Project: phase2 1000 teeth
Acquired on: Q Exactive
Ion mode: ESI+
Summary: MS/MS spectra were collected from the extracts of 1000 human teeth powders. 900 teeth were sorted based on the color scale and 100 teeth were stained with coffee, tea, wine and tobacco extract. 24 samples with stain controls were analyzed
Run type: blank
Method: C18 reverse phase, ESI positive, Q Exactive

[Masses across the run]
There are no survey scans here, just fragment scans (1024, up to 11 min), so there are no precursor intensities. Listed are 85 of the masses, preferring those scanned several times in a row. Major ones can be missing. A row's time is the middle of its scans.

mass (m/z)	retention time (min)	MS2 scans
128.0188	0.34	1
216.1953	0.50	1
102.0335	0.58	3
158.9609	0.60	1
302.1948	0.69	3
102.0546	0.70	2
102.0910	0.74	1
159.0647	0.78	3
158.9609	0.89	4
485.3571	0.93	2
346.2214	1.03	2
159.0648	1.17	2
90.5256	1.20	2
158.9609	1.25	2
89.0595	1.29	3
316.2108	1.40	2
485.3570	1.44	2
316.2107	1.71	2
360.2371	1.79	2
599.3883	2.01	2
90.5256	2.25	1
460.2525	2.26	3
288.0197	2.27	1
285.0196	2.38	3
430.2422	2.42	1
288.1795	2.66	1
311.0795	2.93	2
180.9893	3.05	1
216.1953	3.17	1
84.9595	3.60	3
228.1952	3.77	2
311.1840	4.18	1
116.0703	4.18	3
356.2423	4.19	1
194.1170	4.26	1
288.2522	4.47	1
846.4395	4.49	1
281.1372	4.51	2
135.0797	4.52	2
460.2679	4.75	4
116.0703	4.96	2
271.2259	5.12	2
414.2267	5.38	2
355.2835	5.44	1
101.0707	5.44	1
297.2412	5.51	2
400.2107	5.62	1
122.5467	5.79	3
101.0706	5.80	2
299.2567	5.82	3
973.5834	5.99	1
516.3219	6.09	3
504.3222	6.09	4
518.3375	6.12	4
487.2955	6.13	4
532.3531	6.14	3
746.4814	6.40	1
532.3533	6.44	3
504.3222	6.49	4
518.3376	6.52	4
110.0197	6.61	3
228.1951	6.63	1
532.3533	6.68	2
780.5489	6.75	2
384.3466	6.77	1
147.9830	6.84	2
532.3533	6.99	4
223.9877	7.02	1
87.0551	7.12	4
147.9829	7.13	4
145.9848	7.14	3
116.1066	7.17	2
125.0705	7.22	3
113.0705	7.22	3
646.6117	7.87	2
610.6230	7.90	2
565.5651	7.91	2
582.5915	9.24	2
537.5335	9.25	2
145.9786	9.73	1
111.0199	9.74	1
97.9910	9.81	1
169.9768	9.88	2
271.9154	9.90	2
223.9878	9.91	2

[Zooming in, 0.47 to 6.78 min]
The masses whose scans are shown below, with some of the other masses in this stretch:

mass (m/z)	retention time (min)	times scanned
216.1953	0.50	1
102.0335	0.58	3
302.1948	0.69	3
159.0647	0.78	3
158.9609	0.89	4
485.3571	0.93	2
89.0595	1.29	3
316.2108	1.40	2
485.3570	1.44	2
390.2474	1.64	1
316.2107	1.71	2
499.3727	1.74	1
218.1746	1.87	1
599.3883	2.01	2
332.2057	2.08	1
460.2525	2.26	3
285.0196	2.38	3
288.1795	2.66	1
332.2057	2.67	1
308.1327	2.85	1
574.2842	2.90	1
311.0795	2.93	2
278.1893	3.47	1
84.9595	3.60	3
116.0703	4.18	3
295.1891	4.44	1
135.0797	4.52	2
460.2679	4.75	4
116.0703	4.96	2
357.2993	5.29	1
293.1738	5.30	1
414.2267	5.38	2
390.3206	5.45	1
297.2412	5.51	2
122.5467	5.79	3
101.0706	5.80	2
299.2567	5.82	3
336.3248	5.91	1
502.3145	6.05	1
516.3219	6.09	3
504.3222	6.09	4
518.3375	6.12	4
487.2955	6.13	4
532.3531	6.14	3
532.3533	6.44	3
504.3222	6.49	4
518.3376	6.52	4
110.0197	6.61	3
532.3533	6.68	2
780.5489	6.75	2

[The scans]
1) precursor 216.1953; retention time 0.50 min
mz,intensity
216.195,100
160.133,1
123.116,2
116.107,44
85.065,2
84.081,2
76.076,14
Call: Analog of 1,2,2,6,6-Pentamethylpiperidin-4-ol (CN1C(C)(C)CC(O)CC1(C)C); mass difference +44.0262, +C2H4O. That gives C12H25NO2 ([M+H]+). The scaffold is a hypothesis.
Peaks:
216.195 precursor
160.133 C8H18NO2+ loss of C4H8
123.116 C9H15+
116.107 C6H14NO+ loss of C6H12O
85.065 C5H9O+ loss of C7H17NO

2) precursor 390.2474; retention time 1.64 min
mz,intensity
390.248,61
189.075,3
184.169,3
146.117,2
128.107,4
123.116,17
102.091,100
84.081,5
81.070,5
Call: Ion formula probably C19H36NO7+. Confidence 0.71.
Peaks:
390.248 precursor
128.107 C7H14NO+
123.116 C9H15+
102.091 C5H12NO+
84.081 C5H10N+
81.070 C6H9+

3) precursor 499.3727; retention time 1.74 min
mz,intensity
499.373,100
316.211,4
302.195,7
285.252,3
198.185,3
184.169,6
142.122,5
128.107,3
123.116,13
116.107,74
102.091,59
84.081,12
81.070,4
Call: Likely formula C27H50N2O6 ([M+H]+, ion C27H51N2O6+). Confidence 0.97.
Peaks:
499.373 precursor
316.211 C16H30NO5+ loss of C11H21NO
302.195 C15H28NO5+ loss of C12H23NO
198.185 C12H24NO+
184.169 C11H22NO+
142.122 C8H16NO+
128.107 C7H14NO+
123.116 C9H15+
116.107 C6H14NO+
102.091 C5H12NO+
84.081 C5H10N+
81.070 C6H9+

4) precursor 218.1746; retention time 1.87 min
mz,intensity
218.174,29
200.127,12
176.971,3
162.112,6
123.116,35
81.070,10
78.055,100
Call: Likely formula C11H23NO3 ([M+H]+, ion C11H24NO3+). Confidence 0.92.
Ranked candidates for C11H23NO3 [M+H]+:
CC1(C)CC(O)CC(C)(C)N1CC(O)O (in silico) 12%
something else 88%
Peaks:
218.174 precursor
162.112 C7H16NO3+ loss of C4H8
123.116 C9H15+
81.070 C6H9+
78.055 C2H8NO2+ loss of C9H16O

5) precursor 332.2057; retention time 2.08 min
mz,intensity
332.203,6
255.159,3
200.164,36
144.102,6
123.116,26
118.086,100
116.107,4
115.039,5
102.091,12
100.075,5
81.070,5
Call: Ion formula probably C16H30NO6+. Confidence 0.68.
Peaks:
332.203 precursor
200.164 C11H22NO2+ loss of C5H8O4
144.102 C7H14NO2+ loss of C9H16O4
123.116 C9H15+
118.086 C5H12NO2+
115.039 C5H7O3+
102.091 C5H12NO+
100.075 C5H10NO+
81.070 C6H9+

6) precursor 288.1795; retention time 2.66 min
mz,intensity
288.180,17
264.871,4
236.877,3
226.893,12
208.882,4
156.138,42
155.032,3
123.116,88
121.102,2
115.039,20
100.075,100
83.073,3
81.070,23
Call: Likely formula C14H25NO5 ([M+H]+, ion C14H26NO5+). Confidence 0.95.
Ranked candidates for C14H25NO5 [M+H]+:
COC(=O)CCC(=O)OC1CC(C)(C)N(O)C(C)(C)C1 8%
CC1(C)CC(OC(=O)CCCC(=O)O)CC(C)(C)N1O (in silico) 6%
CC(CC(=O)O)C(=O)OC1CC(C)(C)N(O)C(C)(C)C1 5%
something else 81%
Peaks:
288.180 precursor
156.138 C9H18NO+ loss of C5H8O4
123.116 C9H15+ loss of C5H11NO5
115.039 C5H7O3+ loss of C9H19NO2
100.075 C5H10NO+ loss of C9H16O4
81.070 C6H9+

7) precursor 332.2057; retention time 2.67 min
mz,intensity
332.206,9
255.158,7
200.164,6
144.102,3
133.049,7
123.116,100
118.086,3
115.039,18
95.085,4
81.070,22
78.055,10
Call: Ion formula probably C16H30NO6+. Confidence 0.68.
Peaks:
332.206 precursor
255.158 C14H23O4+ loss of C2H7NO2
200.164 C11H22NO2+ loss of C5H8O4
133.049 C5H9O4+ loss of C11H21NO2
123.116 C9H15+
115.039 C5H7O3+
81.070 C6H9+
78.055 C2H8NO2+

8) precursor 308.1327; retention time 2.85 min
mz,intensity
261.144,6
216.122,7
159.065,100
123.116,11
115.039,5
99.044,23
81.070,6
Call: Composition C12H22NO8+; not identified further. Confidence 0.99.
Peaks:
216.122 C10H18NO4+ loss of C2H4O4
159.065 C7H11O4+ loss of C5H11NO4
123.116 C9H15+ loss of C3H7NO8
115.039 C5H7O3+ loss of C7H15NO5
99.044 C5H7O2+
81.070 C6H9+

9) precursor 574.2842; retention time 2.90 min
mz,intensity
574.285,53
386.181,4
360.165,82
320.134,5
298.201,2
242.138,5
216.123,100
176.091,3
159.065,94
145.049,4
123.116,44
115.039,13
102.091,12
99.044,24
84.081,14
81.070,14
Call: Ion formula probably C27H44NO12+. Confidence 0.78.
Peaks:
574.285 precursor
386.181 C18H28NO8+ loss of C9H16O4
360.165 C16H26NO8+
320.134 C13H22NO8+
242.138 C12H20NO4+
216.123 C10H18NO4+
159.065 C7H11O4+
145.049 C6H9O4+
123.116 C9H15+
115.039 C5H7O3+
102.091 C5H12NO+
99.044 C5H7O2+
84.081 C5H10N+
81.070 C6H9+

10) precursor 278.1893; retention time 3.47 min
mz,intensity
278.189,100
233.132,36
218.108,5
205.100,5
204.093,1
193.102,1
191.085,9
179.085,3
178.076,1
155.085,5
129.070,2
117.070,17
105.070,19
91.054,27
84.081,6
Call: Putatively Amitriptyline (C20H23N, [M+H]+): CN(C)CCC=C1c2ccccc2CCc2ccccc21. (Benzenoids > Dibenzocycloheptenes).
Peaks:
278.189 precursor
233.132 C18H17+ loss of C2H7N
218.108 C17H14+•
205.100 C16H13+ (piece *C=C1c2ccccc2CCc2ccccc21)
191.085 C15H11+ loss of C5H13N
179.085 C14H11+ loss of C6H13N
155.085 C12H11+ loss of C8H13N
129.070 C10H9+ loss of C10H15N
117.070 C9H9+ loss of C11H15N
105.070 C8H9+ loss of C12H15N
91.054 C7H7+ benzyl/tropylium
84.081 C5H10N+ loss of C15H14

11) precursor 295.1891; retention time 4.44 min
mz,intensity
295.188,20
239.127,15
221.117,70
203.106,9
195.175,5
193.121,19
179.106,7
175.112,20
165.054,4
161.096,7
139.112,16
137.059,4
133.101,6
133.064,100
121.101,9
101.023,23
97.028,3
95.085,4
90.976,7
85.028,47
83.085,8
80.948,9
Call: Composition C17H27O4+; not identified further. Confidence 0.99.
Peaks:
295.188 precursor
239.127 C13H19O4+ loss of C4H8
221.117 C13H17O3+ loss of C4H10O
193.121 C12H17O2+ loss of C5H10O2
179.106 C11H15O2+ loss of C6H12O2
175.112 C12H15O+ loss of C5H12O3
161.096 C11H13O+ loss of C6H14O3
139.112 C9H15O+ loss of C8H12O3
133.101 C10H13+ loss of C7H14O4
133.064 C9H9O+ loss of C8H18O3
121.101 C9H13+ loss of C8H14O4
101.023 C4H5O3+ loss of C13H22O
85.028 C4H5O2+
83.085 C6H11+

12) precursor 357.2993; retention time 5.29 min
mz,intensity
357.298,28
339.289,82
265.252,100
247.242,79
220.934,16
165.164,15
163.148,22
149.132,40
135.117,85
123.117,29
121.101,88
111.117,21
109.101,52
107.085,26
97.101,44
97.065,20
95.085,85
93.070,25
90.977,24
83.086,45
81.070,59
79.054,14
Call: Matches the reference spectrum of MG 18:1: C21H40O4, ion [M+H]+.
Peaks:
357.298 precursor
339.289 C21H39O3+ loss of H2O
265.252 C18H33O+ loss of C3H8O3
247.242 C18H31+
165.164 C12H21+ loss of C9H20O4
163.148 C12H19+
149.132 C11H17+
135.117 C10H15+
123.117 C9H15+
121.101 C9H13+
111.117 C8H15+
109.101 C8H13+
107.085 C8H11+
97.101 C7H13+
97.065 C6H9O+
95.085 C7H11+
93.070 C7H9+
83.086 C6H11+
81.070 C6H9+

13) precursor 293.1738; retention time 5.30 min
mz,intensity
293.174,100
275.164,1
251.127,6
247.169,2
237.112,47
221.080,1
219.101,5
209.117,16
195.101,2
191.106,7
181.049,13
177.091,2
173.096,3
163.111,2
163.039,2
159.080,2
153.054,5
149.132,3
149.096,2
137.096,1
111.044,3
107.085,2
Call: Composition C17H25O4+; not identified further. Confidence 0.99.
Peaks:
293.174 precursor
251.127 C14H19O4+ loss of C3H6
247.169 C16H23O2+ loss of CH2O2
237.112 C13H17O4+ loss of C4H8
219.101 C13H15O3+ loss of C4H10O
209.117 C12H17O3+ loss of C5H8O
195.101 C11H15O3+ loss of C6H10O
191.106 C12H15O2+ loss of C5H10O2
181.049 C9H9O4+ loss of C8H16
173.096 C12H13O+ loss of C5H12O3
163.111 C11H15O+ loss of C6H10O3
153.054 C8H9O3+ loss of C9H16O
149.132 C11H17+ loss of C6H8O4
149.096 C10H13O+ loss of C7H12O3
111.044 C6H7O2+ loss of C11H18O2
107.085 C8H11+ loss of C9H14O4

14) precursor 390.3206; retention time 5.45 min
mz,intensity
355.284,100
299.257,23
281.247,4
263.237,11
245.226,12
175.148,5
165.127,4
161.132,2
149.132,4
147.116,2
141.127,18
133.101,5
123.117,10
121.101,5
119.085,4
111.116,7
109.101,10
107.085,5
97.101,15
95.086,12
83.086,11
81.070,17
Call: Composition C21H44NO5+; not identified further. Confidence 1.00.
Peaks:
355.284 C21H39O4+ loss of H2O + NH3
299.257 C18H35O3+ loss of C3H9NO2
281.247 C18H33O2+
263.237 C18H31O+
245.226 C18H29+
175.148 C13H19+
149.132 C11H17+
141.127 C9H17O+
133.101 C10H13+
123.117 C9H15+
121.101 C9H13+
111.116 C8H15+
109.101 C8H13+
107.085 C8H11+
97.101 C7H13+
95.086 C7H11+
83.086 C6H11+
81.070 C6H9+

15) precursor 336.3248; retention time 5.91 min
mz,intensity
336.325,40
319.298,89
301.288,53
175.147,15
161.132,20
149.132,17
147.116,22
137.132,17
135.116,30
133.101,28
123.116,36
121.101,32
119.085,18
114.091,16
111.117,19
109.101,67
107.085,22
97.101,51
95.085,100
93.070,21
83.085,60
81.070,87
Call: Composition C22H42NO+; not identified further. Confidence 0.99.
Peaks:
336.325 precursor
319.298 C22H39O+ loss of NH3
301.288 C22H37+ loss of H2O + NH3
175.147 C13H19+
161.132 C12H17+
149.132 C11H17+ loss of C11H25NO
147.116 C11H15+
137.132 C10H17+ loss of C12H25NO
135.116 C10H15+
133.101 C10H13+
123.116 C9H15+
121.101 C9H13+
119.085 C9H11+
114.091 C6H12NO+
111.117 C8H15+
109.101 C8H13+
107.085 C8H11+
97.101 C7H13+
95.085 C7H11+
93.070 C7H9+
83.085 C6H11+
81.070 C6H9+

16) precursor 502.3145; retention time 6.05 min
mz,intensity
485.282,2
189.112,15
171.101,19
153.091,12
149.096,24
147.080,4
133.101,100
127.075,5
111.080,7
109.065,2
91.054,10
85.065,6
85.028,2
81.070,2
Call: C29H40O6, [M+NH4]+: CCCc1ccc(C2OC(C(O)CO)C3OC(c4ccc(CCC)cc4)OC(CCC)C3O2)cc1 or an isomer (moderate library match). Class: Benzene and substituted derivatives.
Peaks:
189.112 C9H17O4+
171.101 C9H15O3+
153.091 C9H13O2+
149.096 C10H13O+
147.080 C10H11O+
133.101 C10H13+
109.065 C7H9O+
91.054 C7H7+
85.065 C5H9O+

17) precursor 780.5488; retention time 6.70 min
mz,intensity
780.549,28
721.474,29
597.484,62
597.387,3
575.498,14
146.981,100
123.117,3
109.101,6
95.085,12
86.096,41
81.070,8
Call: Likely formula C42H80NO8P ([M+Na]+, ion C42H80NNaO8P+). Confidence 0.99. Likely class: Glycerophospholipids.
Peaks:
780.549 precursor
721.474 C39H71NaO8P+ loss of C3H9N
575.498 C35H68NaO4+
146.981 C2H5NaO4P+
109.101 C8H13+
95.085 C7H11+
86.096 C5H12N+
81.070 C6H9+

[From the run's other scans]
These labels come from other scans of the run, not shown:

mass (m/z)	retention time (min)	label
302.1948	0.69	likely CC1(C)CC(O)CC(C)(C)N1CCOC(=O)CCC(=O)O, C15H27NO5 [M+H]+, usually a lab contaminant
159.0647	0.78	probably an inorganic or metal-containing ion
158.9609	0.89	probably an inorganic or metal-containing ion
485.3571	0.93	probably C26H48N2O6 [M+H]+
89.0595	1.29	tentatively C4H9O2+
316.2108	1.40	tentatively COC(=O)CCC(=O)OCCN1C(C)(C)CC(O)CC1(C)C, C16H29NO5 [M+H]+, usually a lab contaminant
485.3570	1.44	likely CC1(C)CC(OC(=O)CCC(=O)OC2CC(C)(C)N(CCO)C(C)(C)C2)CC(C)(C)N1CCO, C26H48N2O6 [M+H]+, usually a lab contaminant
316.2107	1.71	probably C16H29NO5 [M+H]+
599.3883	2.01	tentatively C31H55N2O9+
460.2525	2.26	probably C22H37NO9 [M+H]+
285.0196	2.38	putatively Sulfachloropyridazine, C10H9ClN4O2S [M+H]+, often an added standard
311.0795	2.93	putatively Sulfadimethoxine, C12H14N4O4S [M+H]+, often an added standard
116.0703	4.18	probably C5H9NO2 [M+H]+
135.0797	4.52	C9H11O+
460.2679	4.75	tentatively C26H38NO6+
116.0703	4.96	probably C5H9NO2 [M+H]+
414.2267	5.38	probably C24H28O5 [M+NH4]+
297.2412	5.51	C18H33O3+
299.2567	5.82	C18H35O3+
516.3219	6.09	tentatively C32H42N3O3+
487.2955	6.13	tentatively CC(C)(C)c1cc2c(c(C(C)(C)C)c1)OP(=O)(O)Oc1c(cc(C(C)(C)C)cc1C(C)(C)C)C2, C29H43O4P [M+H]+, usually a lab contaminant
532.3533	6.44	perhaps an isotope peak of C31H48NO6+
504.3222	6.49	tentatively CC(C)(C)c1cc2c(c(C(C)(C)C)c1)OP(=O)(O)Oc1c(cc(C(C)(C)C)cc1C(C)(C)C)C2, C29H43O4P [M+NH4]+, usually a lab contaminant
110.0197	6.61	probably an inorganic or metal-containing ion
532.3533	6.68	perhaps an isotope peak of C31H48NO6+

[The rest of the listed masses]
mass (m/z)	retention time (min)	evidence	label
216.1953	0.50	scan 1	probably C12H25NO2 [M+H]+
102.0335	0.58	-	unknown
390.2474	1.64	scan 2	tentatively C19H36NO7+
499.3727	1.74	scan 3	probably C27H50N2O6 [M+H]+
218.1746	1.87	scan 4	probably C11H23NO3 [M+H]+
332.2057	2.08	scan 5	tentatively C16H30NO6+
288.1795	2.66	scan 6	probably C14H25NO5 [M+H]+
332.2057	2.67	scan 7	tentatively C16H30NO6+
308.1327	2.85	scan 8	C12H22NO8+
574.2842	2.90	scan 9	tentatively C27H44NO12+
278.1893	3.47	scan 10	putatively Amitriptyline, C20H23N [M+H]+
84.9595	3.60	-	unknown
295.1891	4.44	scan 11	C17H27O4+
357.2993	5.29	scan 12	putatively MG 18:1, C21H40O4 [M+H]+
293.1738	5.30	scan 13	C17H25O4+
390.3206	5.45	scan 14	C21H44NO5+
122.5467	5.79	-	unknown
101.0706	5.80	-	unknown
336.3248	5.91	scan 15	C22H42NO+
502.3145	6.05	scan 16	tentatively CCCc1ccc(C2OC(C(O)CO)C3OC(c4ccc(CCC)cc4)OC(CCC)C3O2)cc1 or an isomer, C29H40O6 [M+NH4]+
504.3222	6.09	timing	probably [M+NH4]+ of the molecule that gives 487.2955 (C29H43O4P), usually a lab contaminant
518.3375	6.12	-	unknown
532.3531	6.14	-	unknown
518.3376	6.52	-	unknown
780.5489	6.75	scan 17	probably C42H80NO8P [M+Na]+

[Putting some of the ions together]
- At 6.13 min, 2 masses probably come from one molecule, tentatively CC(C)(C)c1cc2c(c(C(C)(C)C)c1)OP(=O)(O)Oc1c(cc(C(C)(C)C)cc1C(C)(C)C)C2 (C29H43O4P), usually a lab contaminant: 487.2955 [M+H]+ and 504.3222 [M+NH4]+.